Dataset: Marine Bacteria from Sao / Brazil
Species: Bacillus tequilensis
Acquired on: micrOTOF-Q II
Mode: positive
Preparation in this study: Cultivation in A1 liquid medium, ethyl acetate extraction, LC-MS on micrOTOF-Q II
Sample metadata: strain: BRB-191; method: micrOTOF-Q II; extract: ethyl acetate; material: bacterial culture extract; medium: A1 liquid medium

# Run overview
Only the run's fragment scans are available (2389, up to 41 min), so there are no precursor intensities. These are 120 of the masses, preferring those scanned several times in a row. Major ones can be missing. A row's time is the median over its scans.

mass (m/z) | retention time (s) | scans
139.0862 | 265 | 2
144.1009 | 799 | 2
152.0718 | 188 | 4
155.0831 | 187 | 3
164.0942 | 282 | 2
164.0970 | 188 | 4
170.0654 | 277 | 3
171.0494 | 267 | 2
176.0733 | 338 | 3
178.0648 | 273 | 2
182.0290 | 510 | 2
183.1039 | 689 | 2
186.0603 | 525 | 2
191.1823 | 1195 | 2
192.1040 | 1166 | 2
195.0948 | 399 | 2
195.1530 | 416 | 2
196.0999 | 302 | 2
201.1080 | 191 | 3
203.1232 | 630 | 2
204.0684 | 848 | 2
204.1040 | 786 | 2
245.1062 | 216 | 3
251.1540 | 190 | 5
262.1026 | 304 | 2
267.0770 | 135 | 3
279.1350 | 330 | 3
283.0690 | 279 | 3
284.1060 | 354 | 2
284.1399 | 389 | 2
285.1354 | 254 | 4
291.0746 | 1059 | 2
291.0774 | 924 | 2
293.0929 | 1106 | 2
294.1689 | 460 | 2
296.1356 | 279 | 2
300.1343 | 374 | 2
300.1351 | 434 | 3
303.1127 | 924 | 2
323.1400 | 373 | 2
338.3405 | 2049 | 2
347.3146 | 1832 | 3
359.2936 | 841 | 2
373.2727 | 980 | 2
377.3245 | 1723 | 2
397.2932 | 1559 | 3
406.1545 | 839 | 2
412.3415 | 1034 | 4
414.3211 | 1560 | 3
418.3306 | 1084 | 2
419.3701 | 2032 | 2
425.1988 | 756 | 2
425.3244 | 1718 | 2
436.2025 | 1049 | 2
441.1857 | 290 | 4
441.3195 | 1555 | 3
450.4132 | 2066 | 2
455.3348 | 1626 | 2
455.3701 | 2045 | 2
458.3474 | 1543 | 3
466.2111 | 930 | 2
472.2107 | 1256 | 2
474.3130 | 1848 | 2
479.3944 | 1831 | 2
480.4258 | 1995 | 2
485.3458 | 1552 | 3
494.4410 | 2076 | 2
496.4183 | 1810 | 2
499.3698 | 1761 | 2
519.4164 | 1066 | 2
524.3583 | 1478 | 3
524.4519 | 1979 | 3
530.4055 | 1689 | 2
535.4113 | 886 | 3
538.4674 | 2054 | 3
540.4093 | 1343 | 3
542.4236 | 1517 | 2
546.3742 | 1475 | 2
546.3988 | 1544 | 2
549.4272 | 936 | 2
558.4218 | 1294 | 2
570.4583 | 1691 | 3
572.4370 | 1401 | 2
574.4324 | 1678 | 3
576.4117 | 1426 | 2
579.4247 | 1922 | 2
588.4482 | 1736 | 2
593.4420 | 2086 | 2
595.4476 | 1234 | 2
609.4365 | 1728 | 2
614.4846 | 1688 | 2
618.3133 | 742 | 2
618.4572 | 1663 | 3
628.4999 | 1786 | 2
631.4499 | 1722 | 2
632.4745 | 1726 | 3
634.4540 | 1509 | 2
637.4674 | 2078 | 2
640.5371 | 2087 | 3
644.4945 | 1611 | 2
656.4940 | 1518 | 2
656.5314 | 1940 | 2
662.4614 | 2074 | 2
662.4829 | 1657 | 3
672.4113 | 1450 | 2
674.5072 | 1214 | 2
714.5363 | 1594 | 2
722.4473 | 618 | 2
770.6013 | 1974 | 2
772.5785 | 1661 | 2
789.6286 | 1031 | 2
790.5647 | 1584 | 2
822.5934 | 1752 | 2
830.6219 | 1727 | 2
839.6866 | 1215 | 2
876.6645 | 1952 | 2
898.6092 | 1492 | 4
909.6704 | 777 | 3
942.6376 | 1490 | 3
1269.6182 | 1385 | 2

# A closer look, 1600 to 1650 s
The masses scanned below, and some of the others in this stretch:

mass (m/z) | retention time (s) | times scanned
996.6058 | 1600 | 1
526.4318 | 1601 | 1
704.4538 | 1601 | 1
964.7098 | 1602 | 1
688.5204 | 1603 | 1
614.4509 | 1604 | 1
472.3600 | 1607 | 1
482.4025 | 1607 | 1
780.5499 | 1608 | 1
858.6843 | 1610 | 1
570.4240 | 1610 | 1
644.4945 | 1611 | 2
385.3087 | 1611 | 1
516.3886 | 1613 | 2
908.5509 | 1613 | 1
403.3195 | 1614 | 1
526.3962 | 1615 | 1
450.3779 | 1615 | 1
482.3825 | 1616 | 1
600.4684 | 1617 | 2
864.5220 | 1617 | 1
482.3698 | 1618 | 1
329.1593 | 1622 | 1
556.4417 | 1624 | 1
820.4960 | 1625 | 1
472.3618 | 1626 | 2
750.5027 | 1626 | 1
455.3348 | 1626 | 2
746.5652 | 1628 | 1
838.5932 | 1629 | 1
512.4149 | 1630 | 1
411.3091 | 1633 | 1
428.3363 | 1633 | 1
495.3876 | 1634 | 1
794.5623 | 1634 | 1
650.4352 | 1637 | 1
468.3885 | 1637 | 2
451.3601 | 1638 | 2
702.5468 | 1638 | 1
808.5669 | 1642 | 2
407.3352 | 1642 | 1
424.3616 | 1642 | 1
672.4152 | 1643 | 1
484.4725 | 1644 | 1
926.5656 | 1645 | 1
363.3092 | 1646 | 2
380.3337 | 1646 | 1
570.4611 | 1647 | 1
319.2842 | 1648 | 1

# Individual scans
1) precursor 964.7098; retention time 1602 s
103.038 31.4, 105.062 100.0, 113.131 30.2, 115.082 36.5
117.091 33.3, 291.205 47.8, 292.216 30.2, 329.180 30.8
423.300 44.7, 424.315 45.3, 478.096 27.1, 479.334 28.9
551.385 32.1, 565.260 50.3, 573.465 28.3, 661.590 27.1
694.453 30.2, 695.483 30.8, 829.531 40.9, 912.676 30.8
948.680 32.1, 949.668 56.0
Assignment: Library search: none. Formula: undetermined. Small ions: 113.131 C8H17+, 103.038 C4H7O3+.

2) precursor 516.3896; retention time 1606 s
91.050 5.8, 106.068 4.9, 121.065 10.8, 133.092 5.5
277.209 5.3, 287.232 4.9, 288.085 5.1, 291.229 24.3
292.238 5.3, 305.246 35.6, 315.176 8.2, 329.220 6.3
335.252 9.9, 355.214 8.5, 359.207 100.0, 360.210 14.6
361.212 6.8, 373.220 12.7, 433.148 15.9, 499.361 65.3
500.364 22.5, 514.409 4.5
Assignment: Assigned product ions: 499.361 C28H51O7+, 359.207 C18H31O7+. Likely formula C28H50O7 ([M+NH4]+, ion C28H54NO7+).
Ranked candidates for C28H50O7 [M+NH4]+:
- CCCCCCCCCCc1ccc(OCCOCCOCCOCCOCCOCCO)cc1: 18%
- not listed: 82%

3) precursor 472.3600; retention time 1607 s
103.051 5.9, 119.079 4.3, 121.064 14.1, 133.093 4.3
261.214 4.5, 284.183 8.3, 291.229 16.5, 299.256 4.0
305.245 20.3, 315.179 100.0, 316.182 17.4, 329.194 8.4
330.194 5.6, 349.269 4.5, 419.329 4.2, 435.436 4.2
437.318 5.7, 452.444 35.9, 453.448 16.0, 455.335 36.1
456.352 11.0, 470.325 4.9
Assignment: Ion formula probably C26H50NO6+. A better scan would help confirm this.

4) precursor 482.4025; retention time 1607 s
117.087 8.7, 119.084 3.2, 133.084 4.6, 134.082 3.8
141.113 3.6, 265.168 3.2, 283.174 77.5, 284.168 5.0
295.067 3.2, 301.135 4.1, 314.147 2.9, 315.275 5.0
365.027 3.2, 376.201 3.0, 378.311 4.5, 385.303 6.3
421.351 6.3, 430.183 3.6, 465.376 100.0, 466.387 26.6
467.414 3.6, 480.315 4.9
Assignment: Ion formula probably C25H56NO7+. This spectrum alone may not be enough to confirm it.
Ranked candidates for C25H52O7 [M+NH4]+:
- CCCCCCCCCCCCCOCCOCCOCCOCCOCCOCCO: 11%
- CCCCCCCCCCCC(C)OCCOCCOCCOCCOCCOCCO (in silico): 4%
- not listed: 85%

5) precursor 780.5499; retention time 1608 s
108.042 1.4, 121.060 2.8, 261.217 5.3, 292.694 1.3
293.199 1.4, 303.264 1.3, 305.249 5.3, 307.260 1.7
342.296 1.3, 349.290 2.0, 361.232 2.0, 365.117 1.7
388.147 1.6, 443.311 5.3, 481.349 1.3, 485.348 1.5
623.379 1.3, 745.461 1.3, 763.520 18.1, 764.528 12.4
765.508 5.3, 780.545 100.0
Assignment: Likely formula C40H74O13 ([M+NH4]+, ion C40H78NO13+). A better scan would help confirm this.
Ranked candidates for C40H74O13 [M+NH4]+:
- CCCCCCCCCCc1ccc(OCCOCCOCCOCCOCCOCCOCCOCCOCCOCCOCCOCCO)cc1 (in silico): 10%
- CCCCCCCCCc1cc(C)ccc1OCCOCCOCCOCCOCCOCCOCCOCCOCCOCCOCCOCCO: 3%
- not listed: 87%

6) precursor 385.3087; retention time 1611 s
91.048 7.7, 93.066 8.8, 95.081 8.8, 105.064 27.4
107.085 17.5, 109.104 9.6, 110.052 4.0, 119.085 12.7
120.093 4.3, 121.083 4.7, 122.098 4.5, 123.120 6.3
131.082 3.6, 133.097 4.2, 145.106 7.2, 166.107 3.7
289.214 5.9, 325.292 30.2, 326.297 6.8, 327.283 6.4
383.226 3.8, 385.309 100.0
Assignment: Ion formula probably C26H41O2+. Another ion of the same compound would help confirm this.

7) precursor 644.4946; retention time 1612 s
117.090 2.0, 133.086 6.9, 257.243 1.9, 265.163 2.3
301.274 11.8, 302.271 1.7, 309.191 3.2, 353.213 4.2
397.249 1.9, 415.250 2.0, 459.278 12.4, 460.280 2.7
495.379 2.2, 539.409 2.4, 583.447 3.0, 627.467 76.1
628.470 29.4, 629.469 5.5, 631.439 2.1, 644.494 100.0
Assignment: Likely formula C32H66O11 ([M+NH4]+, ion C32H70NO11+).
Ranked candidates for C32H66O11 [M+NH4]+:
- CCCCCCCCCCCCOCCOCCOCCOCCOCCOCCOCCOCCOCCOCCO: 49%
- not listed: 51%

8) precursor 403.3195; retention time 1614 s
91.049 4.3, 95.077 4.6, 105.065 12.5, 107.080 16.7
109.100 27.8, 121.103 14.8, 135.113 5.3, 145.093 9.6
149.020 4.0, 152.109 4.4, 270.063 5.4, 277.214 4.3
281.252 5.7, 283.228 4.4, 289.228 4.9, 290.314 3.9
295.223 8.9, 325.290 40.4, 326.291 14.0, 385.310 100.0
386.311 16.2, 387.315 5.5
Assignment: Ion formula probably C26H43O3+.

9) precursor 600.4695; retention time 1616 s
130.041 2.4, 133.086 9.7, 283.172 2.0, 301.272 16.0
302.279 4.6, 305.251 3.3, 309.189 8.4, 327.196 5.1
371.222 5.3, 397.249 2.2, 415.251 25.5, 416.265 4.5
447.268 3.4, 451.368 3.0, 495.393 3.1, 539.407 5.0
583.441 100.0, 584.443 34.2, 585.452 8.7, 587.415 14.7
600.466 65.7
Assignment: Tentatively Polidocanol, CCCCCCCCCCCCOCCOCCOCCOCCOCCOCCOCCOCCOCCO or a related isomer (C30H62O10, [M+NH4]+).

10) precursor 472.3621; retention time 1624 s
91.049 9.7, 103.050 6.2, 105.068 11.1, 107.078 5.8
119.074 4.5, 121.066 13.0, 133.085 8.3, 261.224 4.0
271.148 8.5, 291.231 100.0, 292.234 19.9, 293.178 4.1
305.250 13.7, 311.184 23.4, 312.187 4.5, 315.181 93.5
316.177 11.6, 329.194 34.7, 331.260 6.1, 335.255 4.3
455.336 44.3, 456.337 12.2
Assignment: Fragments: 455.336 C26H47O6+, 329.194 C17H29O6+, 316.177 C15H26NO6+, 315.181 C16H27O6+, 121.066 C8H9O+, 105.068 C8H9+. Likely formula C26H46O6 ([M+NH4]+, ion C26H50NO6+).

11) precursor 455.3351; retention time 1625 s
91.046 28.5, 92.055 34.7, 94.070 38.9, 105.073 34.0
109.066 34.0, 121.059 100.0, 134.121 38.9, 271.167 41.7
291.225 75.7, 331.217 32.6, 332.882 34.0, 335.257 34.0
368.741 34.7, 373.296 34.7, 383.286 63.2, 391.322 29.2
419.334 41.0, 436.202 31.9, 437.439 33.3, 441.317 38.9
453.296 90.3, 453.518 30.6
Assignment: Comes out with scan 10, and the two masses fit one molecule, C26H46O6, as [M+NH4]+ there and [M+H]+ here. That would make the ion C26H47O6+.

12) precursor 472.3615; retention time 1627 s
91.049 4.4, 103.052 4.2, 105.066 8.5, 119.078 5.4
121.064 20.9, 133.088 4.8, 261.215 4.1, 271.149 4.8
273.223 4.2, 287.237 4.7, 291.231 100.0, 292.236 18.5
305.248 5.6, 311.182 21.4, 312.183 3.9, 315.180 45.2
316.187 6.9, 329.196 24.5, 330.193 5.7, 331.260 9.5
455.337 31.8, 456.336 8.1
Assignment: Likely formula C26H46O6 ([M+NH4]+, ion C26H50NO6+). Much of the strong signal is not assigned to this ion.

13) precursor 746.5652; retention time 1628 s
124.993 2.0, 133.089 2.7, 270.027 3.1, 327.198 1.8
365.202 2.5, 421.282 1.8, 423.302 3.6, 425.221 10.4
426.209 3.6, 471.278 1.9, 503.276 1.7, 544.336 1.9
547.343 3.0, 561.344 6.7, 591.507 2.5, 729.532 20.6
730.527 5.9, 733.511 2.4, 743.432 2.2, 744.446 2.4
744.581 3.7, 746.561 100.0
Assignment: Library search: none. Formula: undetermined. Neutral losses: NH3 to 729.532.

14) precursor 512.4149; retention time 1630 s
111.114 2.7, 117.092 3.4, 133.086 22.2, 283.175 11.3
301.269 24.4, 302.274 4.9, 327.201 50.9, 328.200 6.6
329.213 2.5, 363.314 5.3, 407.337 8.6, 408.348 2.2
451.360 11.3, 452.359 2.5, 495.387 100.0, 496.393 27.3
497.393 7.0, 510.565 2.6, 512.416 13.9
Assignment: Tentatively Dodecylheptaglycol, CCCCCCCCCCCCOCCOCCOCCOCCOCCOCCOCCO or a related isomer (C26H54O8, [M+NH4]+). Class: Organooxygen compounds.

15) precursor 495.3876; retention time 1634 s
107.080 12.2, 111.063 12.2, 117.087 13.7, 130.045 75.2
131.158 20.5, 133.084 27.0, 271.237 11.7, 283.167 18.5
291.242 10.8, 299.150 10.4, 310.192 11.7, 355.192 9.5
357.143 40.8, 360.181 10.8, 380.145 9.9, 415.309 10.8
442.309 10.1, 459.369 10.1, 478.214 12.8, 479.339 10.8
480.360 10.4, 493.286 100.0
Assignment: Appears at about the same time as scan 14, and together they fit one molecule, C26H54O8, as [M+NH4]+ there and [M+H]+ here. That would make the ion C26H55O8+.

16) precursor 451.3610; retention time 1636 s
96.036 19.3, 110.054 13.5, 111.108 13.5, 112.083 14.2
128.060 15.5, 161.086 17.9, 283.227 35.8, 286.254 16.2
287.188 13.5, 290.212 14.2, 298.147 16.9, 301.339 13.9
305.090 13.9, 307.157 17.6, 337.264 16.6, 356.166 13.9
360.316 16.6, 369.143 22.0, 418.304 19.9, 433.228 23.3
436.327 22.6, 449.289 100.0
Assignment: Ion formula probably C24H51O7+. Another ion of the same compound would help confirm this. Much of the strong signal is not assigned to this ion.

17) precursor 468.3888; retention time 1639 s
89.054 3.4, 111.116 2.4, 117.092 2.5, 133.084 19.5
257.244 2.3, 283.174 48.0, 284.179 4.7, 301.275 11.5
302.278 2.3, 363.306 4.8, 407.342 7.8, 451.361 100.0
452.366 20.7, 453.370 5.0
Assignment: Fragment formulas: 451.361 C24H51O7+, 363.306 C20H43O5+, 283.174 C12H27O7+. Tentatively Hexaethylene glycol monododecyl ether, CCCCCCCCCCCCOCCOCCOCCOCCOCCOCCO or a related isomer (C24H50O7, [M+NH4]+). Class: Organooxygen compounds.

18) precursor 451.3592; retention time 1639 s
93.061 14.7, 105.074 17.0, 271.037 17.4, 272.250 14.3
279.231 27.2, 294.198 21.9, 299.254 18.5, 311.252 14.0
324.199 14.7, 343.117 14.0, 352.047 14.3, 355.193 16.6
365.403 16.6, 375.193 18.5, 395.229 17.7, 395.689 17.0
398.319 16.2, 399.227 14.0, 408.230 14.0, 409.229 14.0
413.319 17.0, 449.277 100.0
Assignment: Appears at about the same time as scan 17, and together they fit one molecule, C24H50O7, as [M+NH4]+ there and [M+H]+ here. That would make the ion C24H51O7+.

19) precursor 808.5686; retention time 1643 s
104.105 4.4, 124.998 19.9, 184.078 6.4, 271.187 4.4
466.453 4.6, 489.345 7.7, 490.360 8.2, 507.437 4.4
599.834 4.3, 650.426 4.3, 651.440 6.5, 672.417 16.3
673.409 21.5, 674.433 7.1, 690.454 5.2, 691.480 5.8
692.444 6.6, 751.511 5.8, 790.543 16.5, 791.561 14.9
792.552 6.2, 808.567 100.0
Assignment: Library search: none. Formula: undetermined. Small ions: 104.105 C5H14NO+. Often a marker: 104.105 (choline); isomers are possible.

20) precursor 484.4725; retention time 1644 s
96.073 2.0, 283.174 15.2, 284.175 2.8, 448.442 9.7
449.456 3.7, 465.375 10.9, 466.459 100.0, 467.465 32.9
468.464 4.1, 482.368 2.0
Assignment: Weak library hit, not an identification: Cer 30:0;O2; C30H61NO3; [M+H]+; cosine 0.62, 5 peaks. Tentative formulas, best first: C30H62NO3+, score 0.88. Top candidate: [M+H]+ of C30H61NO3. Neutral losses: H2O to 466.459.

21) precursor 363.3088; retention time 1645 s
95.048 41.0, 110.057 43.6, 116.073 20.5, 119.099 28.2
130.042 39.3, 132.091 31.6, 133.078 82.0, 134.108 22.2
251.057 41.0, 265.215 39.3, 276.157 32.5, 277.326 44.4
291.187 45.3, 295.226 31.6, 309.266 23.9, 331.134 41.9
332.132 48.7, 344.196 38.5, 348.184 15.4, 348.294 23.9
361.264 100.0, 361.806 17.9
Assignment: Ion formula probably C20H43O5+. Another ion of the same compound would help confirm this. Much of the strong signal is not assigned to this ion.

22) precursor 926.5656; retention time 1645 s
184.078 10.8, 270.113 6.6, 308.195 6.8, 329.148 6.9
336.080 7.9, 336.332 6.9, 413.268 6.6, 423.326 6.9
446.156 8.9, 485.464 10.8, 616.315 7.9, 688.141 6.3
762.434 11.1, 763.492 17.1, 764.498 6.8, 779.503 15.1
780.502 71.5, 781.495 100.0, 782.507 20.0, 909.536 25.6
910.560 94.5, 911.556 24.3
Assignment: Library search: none. Formula: undetermined. Neutral losses: NH3 to 909.536, C6H10O4 to 780.502.

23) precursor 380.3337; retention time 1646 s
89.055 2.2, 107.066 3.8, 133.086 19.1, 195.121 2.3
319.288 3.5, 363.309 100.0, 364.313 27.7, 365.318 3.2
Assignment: Likely 3,6,9,12-Tetraoxatetracosan-1-ol, CCCCCCCCCCCCOCCOCCOCCOCCO or a close isomer (C20H42O5, [M+NH4]+).

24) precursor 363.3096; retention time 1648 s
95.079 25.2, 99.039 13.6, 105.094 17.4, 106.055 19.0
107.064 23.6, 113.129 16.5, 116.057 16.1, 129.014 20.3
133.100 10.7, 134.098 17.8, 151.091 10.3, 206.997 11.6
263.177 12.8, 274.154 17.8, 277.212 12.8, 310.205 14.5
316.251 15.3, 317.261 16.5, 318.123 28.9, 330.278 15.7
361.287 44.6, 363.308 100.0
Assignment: Elutes with scan 23, and the two masses fit one molecule, C20H42O5, as [M+NH4]+ there and [M+H]+ here. So this ion is probably C20H43O5+.

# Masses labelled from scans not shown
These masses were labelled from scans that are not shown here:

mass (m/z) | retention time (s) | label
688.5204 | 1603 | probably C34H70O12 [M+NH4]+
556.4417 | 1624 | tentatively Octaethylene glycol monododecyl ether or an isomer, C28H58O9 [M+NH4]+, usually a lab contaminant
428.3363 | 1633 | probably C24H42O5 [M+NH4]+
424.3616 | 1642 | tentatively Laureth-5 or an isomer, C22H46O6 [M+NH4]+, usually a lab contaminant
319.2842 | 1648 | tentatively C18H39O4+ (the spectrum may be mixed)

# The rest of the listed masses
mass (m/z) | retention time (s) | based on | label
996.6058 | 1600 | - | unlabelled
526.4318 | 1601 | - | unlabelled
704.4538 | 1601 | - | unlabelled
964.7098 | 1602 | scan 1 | unlabelled
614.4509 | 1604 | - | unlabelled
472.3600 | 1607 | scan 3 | tentatively C26H50NO6+
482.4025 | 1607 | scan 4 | tentatively C25H56NO7+, in a PEG-type series, so probably a contaminant
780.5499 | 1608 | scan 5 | probably C40H74O13 [M+NH4]+
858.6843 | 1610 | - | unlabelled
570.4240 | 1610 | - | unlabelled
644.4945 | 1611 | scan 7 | probably C32H66O11 [M+NH4]+, in a PEG-type series, so probably a contaminant
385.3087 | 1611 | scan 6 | tentatively C26H41O2+
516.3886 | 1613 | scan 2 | probably C28H50O7 [M+NH4]+
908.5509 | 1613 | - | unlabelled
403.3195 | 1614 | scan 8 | tentatively C26H43O3+
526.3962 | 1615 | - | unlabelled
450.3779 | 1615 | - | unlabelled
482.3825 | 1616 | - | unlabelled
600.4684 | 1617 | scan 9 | tentatively Polidocanol or an isomer, C30H62O10 [M+NH4]+, usually a lab contaminant
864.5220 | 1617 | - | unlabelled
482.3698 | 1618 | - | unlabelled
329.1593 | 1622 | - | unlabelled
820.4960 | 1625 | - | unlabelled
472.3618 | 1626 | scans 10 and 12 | probably C26H46O6 [M+NH4]+
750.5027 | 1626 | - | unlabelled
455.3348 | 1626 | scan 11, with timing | probably [M+H]+ of the molecule that gives 472.3618 (C26H46O6)
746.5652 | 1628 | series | probably an ethoxylated polymer, one of a series 44.026 Da apart in neutral mass
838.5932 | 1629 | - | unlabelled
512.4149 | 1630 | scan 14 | tentatively Dodecylheptaglycol or an isomer, C26H54O8 [M+NH4]+, usually a lab contaminant
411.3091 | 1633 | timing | probably [M+H]+ of the molecule that gives 428.3363 (C24H42O5)
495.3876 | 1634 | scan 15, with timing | probably [M+H]+ of the molecule that gives 512.4149 (tentatively Dodecylheptaglycol or an isomer), usually a lab contaminant
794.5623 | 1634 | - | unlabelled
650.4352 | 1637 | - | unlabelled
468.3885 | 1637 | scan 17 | tentatively Hexaethylene glycol monododecyl ether or an isomer, C24H50O7 [M+NH4]+, usually a lab contaminant
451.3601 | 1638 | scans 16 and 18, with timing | probably [M+H]+ of the molecule that gives 468.3885 (tentatively Hexaethylene glycol monododecyl ether or an isomer), usually a lab contaminant
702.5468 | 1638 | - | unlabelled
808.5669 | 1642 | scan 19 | unlabelled
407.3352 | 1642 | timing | probably [M+H]+ of the molecule that gives 424.3616 (tentatively Laureth-5 or an isomer), usually a lab contaminant
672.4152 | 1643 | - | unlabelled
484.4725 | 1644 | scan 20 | unlabelled
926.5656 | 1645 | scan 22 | unlabelled
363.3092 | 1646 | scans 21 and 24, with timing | probably [M+H]+ of the molecule that gives 380.3337 (likely 3,6,9,12-Tetraoxatetracosan-1-ol or an isomer), usually a lab contaminant
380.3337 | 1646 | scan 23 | likely 3,6,9,12-Tetraoxatetracosan-1-ol or an isomer, C20H42O5 [M+NH4]+, usually a lab contaminant
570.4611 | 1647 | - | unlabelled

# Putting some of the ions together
- At 1626 s, 2 masses probably come from one molecule, C26H46O6: 472.3618 [M+NH4]+ and 455.3348 [M+H]+.
- At 1630 s, 2 masses probably come from one molecule, tentatively Dodecylheptaglycol or an isomer (C26H54O8), usually a lab contaminant: 512.4149 [M+NH4]+ and 495.3876 [M+H]+.
- At 1633 s, 2 masses probably come from one molecule, C24H42O5: 428.3363 [M+NH4]+ and 411.3091 [M+H]+.
- At 1637 s, 2 masses probably come from one molecule, tentatively Hexaethylene glycol monododecyl ether or an isomer (C24H50O7), usually a lab contaminant: 468.3885 [M+NH4]+ and 451.3601 [M+H]+.
- At 1642 s, 2 masses probably come from one molecule, tentatively Laureth-5 or an isomer (C22H46O6), usually a lab contaminant: 424.3616 [M+NH4]+ and 407.3352 [M+H]+.
- At 1646 s, 2 masses probably come from one molecule, likely 3,6,9,12-Tetraoxatetracosan-1-ol or an isomer (C20H42O5), usually a lab contaminant: 380.3337 [M+NH4]+ and 363.3092 [M+H]+.